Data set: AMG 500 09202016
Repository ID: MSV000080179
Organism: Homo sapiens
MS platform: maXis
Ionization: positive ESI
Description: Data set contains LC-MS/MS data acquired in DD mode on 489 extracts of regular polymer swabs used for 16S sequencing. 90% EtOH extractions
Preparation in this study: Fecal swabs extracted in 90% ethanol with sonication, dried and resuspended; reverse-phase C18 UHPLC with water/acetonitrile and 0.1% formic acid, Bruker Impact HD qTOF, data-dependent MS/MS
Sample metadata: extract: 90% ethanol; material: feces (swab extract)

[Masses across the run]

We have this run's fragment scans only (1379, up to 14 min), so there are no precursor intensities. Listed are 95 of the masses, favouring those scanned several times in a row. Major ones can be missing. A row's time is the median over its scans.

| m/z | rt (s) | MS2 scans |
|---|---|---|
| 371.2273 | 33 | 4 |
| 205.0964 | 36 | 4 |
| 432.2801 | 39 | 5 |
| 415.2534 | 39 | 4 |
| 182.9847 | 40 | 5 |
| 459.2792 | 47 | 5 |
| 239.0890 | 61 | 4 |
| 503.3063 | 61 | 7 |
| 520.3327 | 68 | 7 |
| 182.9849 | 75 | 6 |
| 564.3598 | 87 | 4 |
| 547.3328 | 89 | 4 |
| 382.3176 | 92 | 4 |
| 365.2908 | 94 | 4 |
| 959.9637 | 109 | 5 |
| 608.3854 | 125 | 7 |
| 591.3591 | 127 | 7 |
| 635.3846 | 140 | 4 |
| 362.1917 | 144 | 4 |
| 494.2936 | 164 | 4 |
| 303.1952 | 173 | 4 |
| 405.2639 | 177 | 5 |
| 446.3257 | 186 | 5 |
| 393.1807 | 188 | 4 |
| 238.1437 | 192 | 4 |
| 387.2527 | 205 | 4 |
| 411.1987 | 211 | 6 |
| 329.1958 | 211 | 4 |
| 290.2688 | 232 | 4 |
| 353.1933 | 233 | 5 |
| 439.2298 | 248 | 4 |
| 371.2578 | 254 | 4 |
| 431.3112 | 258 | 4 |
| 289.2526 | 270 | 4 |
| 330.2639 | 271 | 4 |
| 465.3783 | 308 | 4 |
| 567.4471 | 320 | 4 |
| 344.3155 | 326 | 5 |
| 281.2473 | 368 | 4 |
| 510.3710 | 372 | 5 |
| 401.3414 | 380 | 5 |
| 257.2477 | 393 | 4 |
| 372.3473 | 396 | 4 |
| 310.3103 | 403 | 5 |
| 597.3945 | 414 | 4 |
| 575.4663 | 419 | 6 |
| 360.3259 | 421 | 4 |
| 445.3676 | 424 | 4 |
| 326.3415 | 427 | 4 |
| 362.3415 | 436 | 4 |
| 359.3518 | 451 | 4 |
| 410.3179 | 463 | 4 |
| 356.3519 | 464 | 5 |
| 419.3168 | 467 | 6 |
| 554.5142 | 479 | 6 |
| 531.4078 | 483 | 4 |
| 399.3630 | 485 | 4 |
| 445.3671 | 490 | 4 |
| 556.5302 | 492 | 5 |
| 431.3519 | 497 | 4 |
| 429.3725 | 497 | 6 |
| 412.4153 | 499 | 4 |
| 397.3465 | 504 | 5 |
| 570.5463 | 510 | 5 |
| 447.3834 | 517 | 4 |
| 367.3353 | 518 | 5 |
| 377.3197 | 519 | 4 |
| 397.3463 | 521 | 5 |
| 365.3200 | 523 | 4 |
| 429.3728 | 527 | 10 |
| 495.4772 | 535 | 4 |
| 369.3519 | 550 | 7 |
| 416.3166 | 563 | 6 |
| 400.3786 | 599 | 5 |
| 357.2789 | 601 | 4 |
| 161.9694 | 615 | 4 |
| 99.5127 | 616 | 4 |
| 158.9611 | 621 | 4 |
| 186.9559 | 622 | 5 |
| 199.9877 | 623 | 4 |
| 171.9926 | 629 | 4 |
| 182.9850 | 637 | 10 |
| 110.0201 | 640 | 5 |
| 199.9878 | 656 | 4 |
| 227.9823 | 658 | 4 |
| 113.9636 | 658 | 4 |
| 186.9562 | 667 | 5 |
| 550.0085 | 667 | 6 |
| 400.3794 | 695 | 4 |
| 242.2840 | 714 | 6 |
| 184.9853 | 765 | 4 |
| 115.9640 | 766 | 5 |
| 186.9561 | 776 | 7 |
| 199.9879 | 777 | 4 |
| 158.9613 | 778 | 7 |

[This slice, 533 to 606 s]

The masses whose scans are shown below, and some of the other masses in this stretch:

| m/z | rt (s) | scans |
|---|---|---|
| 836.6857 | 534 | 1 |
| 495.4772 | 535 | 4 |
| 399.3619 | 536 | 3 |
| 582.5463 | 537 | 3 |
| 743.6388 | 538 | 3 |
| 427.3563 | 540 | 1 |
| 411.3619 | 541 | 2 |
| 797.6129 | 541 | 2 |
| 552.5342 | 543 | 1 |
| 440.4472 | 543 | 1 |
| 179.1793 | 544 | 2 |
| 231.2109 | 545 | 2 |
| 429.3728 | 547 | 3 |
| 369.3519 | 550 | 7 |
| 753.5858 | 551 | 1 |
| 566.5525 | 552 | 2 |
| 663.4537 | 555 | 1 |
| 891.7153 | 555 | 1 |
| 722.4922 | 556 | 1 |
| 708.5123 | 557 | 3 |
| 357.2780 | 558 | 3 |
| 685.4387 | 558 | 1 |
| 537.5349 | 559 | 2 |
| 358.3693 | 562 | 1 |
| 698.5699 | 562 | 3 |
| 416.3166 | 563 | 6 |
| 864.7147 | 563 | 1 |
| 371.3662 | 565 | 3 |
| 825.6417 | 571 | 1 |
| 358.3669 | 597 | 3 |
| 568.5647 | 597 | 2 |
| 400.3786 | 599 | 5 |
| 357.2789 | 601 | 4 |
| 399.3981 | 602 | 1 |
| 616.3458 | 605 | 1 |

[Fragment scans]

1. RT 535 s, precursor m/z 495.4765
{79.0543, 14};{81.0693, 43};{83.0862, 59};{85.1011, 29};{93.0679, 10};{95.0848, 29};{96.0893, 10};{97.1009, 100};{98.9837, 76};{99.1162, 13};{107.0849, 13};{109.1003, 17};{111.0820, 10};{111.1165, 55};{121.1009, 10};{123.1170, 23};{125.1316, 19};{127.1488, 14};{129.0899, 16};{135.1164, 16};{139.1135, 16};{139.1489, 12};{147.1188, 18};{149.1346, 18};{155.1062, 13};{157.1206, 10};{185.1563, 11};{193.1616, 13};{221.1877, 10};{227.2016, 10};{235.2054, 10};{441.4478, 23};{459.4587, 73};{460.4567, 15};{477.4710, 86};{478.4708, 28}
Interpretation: Composition C32H63O3+; not identified further. A better scan would help confirm this.
Peak assignments:
  79.0543: C6H7+
  81.0693: C6H9+
  83.0862: C6H11+
  85.1011: C6H13+
  95.0848: C7H11+
  97.1009: C7H13+
  99.1162: C7H15+
  107.0849: C8H11+
  109.1003: C8H13+
  111.1165: C8H15+
  121.1009: C9H13+
  123.1170: C9H15+
  125.1316: C9H17+
  127.1488: C9H19+
  135.1164: C10H15+
  139.1489: C10H19+
  155.1062: C9H15O2+
  235.2054: C16H27O+

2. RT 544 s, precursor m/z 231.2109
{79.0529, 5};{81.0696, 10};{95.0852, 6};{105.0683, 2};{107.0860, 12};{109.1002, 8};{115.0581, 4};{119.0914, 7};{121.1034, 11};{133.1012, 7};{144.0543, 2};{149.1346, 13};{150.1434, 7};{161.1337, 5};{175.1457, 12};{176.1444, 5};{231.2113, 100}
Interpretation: Best ion formula, uncertain: C17H27+.

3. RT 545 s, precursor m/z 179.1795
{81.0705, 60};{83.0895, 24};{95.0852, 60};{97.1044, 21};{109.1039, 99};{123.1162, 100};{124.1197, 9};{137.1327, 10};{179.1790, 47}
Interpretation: Composition C13H23+; not identified further.
Peak assignments:
  81.0705: C6H9+ (C7H14 lost)
  95.0852: C7H11+ (C6H12 lost)
  123.1162: C9H15+ (C4H8 lost)
  137.1327: C10H17+ (C3H6 lost)
  179.1790: C13H23+ precursor

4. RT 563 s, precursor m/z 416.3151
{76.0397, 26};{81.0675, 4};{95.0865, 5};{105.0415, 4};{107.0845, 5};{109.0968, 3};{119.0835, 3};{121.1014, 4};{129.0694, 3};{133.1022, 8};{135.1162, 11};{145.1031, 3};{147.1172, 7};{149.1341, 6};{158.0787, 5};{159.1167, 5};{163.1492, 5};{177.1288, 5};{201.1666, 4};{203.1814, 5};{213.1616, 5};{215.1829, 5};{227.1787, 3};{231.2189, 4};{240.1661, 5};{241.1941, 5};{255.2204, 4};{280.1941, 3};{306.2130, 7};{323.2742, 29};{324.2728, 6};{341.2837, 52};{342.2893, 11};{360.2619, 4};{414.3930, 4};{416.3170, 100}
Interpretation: Composition C26H42NO3+; not identified further.
Peak assignments:
  76.0397: C2H6NO2+
  107.0845: C8H11+
  121.1014: C9H13+
  129.0694: C10H9+
  135.1162: C10H15+
  147.1172: C11H15+
  159.1167: C12H15+
  227.1787: C17H23+
  241.1941: C18H25+
  323.2742: C24H35+ (C2H7NO3 lost)
  341.2837: C24H37O+ (C2H5NO2 lost)
  416.3170: C26H42NO3+ precursor

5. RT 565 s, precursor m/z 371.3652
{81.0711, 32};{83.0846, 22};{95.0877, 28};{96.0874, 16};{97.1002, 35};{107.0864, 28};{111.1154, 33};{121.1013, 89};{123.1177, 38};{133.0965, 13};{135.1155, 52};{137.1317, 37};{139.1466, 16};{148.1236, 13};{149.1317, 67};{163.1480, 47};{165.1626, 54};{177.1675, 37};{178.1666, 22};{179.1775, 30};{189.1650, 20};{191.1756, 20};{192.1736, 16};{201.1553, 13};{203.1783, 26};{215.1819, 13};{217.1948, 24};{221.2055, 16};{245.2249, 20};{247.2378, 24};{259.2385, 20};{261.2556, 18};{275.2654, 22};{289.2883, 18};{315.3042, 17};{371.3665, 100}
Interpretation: Composition C27H47+; not identified further. A better scan would help confirm this.

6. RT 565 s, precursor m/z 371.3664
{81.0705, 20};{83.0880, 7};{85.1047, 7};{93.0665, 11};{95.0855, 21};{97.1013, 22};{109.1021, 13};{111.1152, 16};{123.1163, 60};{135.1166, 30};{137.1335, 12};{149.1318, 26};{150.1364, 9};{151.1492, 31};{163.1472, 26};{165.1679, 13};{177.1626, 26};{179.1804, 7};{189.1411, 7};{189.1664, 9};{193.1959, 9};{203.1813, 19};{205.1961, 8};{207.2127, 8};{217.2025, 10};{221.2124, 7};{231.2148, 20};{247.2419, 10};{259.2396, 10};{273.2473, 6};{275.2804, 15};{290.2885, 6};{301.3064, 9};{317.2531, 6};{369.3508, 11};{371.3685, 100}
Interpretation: Composition C27H47+; not identified further. A better scan would help confirm this.

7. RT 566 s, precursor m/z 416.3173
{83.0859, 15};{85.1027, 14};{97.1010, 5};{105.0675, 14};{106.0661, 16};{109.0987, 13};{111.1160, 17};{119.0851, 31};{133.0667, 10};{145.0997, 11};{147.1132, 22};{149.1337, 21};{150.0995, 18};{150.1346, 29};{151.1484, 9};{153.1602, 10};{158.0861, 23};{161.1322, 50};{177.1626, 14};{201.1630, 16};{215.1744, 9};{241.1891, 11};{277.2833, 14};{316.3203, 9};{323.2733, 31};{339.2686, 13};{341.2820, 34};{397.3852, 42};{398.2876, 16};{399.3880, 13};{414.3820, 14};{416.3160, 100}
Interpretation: Composition C26H42NO3+; not identified further. A better scan would help confirm this.

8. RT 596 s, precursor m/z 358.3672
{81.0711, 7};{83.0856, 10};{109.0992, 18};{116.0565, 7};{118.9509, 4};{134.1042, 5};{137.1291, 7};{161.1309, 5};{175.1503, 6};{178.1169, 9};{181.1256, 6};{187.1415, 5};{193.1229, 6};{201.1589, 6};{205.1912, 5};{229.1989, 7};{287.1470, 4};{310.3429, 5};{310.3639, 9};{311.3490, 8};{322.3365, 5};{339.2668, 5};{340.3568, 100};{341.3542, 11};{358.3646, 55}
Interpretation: Neutral losses: H2O to 340.3568. Tentative formulas, best first: C22H48NO2+ 0.76. Top candidate: [M+H]+ of C22H47NO2. Under C22H48NO2+: assigned ions: 340.3568 C22H46NO+, 83.0856 C6H11+.

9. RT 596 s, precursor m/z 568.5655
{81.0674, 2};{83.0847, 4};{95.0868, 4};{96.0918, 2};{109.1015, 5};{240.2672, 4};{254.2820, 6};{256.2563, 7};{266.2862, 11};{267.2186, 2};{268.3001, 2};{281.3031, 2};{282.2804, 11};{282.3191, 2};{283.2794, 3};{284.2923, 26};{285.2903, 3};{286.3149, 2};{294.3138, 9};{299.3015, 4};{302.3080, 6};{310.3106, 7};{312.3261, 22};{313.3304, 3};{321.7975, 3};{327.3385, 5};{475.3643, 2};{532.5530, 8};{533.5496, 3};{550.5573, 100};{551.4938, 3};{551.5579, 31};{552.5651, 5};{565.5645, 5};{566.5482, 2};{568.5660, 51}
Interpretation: Probably Cer 36:0;O2, C36H73NO3, as [M+H]+.
Peak assignments:
  83.0847: C6H11+
  109.1015: C8H13+
  310.3106: C20H40NO+
  312.3261: C20H42NO+
  550.5573: C36H72NO2+ (H2O lost)
  568.5660: C36H74NO3+ precursor

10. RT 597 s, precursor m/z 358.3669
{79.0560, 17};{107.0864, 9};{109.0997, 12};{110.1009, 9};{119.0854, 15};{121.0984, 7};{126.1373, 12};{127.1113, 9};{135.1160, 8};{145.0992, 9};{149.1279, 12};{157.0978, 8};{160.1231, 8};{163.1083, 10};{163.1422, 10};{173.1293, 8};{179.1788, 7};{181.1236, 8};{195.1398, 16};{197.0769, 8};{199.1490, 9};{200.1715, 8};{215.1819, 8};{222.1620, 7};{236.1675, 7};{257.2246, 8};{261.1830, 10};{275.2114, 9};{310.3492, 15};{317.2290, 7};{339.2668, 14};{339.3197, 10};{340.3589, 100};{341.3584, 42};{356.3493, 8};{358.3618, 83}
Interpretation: By mass alone: 149.1279 C6H17N2O2+, 127.1113 C8H15O+, 119.0854 C9H11+.

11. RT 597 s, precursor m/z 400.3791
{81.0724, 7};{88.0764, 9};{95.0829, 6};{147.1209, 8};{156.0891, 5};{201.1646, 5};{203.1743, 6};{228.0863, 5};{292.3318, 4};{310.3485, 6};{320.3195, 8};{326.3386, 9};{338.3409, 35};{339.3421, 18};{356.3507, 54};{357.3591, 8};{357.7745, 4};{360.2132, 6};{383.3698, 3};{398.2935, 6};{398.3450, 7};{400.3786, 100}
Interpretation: Best ion formula, uncertain: C24H50NO3+.

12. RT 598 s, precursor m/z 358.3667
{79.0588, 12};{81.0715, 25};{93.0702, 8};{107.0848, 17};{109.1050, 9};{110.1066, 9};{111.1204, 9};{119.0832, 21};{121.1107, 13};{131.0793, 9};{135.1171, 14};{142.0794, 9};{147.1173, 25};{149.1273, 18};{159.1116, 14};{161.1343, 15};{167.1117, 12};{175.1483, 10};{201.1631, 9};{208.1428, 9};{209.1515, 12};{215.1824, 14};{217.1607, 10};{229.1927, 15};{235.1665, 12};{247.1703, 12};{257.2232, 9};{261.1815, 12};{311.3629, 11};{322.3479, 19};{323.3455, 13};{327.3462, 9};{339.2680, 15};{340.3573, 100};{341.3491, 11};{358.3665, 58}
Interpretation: Best ion formula, uncertain: C22H48NO2+. A better scan would help confirm this.

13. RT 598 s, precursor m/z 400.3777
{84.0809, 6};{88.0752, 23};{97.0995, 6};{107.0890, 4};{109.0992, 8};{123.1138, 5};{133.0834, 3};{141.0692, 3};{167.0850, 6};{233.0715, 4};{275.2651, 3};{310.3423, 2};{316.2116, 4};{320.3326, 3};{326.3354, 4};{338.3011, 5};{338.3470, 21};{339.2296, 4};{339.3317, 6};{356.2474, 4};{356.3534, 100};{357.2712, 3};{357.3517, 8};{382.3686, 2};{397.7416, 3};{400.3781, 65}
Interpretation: Ion C24H50NO3+, likely [M+H]+ of C24H49NO3; structure open.
Peak assignments:
  84.0809: C5H10N+
  88.0752: C4H10NO+
  356.3534: C22H46NO2+ (C2H4O lost)
  400.3781: C24H50NO3+ precursor

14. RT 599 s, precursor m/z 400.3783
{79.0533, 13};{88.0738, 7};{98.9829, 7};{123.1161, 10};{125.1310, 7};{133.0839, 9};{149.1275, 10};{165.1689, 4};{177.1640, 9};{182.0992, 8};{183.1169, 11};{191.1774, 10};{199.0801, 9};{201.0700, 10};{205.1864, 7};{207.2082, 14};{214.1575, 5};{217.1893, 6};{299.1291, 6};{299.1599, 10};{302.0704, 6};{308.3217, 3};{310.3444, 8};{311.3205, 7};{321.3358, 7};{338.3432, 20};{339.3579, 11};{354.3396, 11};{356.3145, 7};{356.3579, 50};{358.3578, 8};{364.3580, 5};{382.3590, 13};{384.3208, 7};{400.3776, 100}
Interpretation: Best ion formula, uncertain: C24H50NO3+.

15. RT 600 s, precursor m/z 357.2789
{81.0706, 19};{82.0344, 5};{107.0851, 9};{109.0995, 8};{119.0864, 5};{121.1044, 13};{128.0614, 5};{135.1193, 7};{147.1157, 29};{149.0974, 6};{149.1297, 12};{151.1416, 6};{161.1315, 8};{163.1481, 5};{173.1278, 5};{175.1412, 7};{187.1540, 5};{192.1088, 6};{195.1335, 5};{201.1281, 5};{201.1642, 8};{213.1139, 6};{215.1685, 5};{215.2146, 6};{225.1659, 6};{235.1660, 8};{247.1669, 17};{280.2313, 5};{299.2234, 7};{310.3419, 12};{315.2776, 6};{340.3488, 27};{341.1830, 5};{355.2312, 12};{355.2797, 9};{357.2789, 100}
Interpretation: Best ion formula, uncertain: C24H37O2+.

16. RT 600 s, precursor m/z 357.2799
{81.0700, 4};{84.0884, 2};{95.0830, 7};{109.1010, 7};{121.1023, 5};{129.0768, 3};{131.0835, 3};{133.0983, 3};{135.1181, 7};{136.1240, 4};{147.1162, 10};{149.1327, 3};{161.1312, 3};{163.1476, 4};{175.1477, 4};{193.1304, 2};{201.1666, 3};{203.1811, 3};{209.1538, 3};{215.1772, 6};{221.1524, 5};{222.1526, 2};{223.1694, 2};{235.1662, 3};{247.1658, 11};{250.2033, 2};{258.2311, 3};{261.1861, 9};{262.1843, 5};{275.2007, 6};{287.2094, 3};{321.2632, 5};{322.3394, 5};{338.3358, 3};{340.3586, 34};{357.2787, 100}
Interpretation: Composition C24H37O2+; not identified further. A better scan would help confirm this.

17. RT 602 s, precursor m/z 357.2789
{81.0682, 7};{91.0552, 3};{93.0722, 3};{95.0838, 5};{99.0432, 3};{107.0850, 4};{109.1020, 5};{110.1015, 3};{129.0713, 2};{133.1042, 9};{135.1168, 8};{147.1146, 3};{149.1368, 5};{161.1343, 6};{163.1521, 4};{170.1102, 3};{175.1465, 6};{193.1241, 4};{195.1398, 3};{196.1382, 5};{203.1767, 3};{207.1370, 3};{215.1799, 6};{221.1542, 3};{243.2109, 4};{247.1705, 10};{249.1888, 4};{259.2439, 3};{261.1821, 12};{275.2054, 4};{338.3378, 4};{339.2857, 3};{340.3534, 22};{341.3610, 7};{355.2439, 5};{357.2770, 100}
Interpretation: Composition C24H37O2+; not identified further.

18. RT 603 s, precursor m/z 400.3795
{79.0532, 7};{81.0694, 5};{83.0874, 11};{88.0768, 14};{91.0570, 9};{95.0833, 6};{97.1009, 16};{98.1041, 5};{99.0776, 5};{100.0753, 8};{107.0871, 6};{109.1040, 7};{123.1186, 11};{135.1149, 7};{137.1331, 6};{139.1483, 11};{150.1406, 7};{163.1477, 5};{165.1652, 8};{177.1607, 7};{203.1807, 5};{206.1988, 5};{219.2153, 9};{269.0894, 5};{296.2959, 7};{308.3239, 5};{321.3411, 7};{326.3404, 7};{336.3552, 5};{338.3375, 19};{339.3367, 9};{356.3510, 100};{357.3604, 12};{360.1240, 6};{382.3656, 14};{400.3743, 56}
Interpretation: Tentative formulas, best first: C24H50NO3+ 0.58. Top candidate: [M+H]+ of C24H49NO3. Under C24H50NO3+: fragment formulas: 356.3510 C22H46NO2+, 326.3404 C21H44NO+, 163.1477 C12H19+, 139.1483 C10H19+, 137.1331 C10H17+, 100.0753 C5H10NO+, 97.1009 C7H13+, 81.0694 C6H9+, 79.0532 C6H7+.

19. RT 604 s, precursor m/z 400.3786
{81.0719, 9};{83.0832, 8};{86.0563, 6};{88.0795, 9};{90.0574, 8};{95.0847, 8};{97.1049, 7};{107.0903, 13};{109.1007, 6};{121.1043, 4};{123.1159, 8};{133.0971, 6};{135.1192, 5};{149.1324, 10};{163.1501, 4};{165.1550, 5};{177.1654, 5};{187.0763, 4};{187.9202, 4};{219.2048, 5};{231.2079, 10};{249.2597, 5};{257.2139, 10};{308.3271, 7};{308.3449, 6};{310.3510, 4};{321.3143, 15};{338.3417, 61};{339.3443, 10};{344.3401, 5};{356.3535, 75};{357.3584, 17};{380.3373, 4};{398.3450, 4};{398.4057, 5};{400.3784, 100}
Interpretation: Composition C24H50NO3+; not identified further.
Peak assignments:
  95.0847: C7H11+
  109.1007: C8H13+
  123.1159: C9H15+
  149.1324: C11H17+
  321.3143: C22H41O+
  338.3417: C22H44NO+ (C2H6O2 lost)
  356.3535: C22H46NO2+ (C2H4O lost)
  400.3784: C24H50NO3+ precursor

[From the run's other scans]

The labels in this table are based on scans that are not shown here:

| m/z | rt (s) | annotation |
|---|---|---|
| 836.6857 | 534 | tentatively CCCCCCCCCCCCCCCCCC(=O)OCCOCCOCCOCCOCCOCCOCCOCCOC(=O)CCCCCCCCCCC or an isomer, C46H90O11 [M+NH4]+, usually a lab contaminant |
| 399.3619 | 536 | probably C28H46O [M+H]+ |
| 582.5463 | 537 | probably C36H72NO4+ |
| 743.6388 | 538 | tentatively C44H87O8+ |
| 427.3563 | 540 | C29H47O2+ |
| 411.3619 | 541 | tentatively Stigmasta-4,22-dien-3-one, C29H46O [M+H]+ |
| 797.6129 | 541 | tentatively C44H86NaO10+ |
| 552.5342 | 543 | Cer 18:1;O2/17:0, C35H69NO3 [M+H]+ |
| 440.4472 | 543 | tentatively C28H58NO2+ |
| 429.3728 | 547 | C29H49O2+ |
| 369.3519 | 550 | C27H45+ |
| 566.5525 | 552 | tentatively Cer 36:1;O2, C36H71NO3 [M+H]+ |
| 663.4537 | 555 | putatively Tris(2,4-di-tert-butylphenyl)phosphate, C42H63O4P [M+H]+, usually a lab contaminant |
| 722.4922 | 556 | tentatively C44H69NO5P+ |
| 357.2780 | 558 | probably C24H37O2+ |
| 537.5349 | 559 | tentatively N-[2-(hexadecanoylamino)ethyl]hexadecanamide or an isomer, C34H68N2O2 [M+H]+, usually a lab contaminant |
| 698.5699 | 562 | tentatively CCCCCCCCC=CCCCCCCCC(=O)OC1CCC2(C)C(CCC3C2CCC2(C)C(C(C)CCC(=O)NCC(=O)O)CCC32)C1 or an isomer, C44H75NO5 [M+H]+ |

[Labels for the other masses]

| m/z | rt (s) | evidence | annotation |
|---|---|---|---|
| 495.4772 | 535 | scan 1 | probably C32H63O3+ |
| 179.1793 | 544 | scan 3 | C13H23+ |
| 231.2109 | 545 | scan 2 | tentatively C17H27+ |
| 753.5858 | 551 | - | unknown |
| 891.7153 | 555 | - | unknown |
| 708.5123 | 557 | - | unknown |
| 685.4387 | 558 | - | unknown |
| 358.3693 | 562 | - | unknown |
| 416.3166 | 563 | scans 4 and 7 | C26H42NO3+ |
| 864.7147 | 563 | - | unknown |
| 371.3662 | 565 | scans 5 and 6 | probably C27H47+ |
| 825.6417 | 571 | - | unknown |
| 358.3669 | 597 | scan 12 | tentatively C22H48NO2+ |
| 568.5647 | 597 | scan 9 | likely Cer 36:0;O2, C36H73NO3 [M+H]+ |
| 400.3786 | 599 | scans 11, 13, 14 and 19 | probably C24H49NO3 [M+H]+ |
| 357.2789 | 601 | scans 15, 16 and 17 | tentatively C24H37O2+ |
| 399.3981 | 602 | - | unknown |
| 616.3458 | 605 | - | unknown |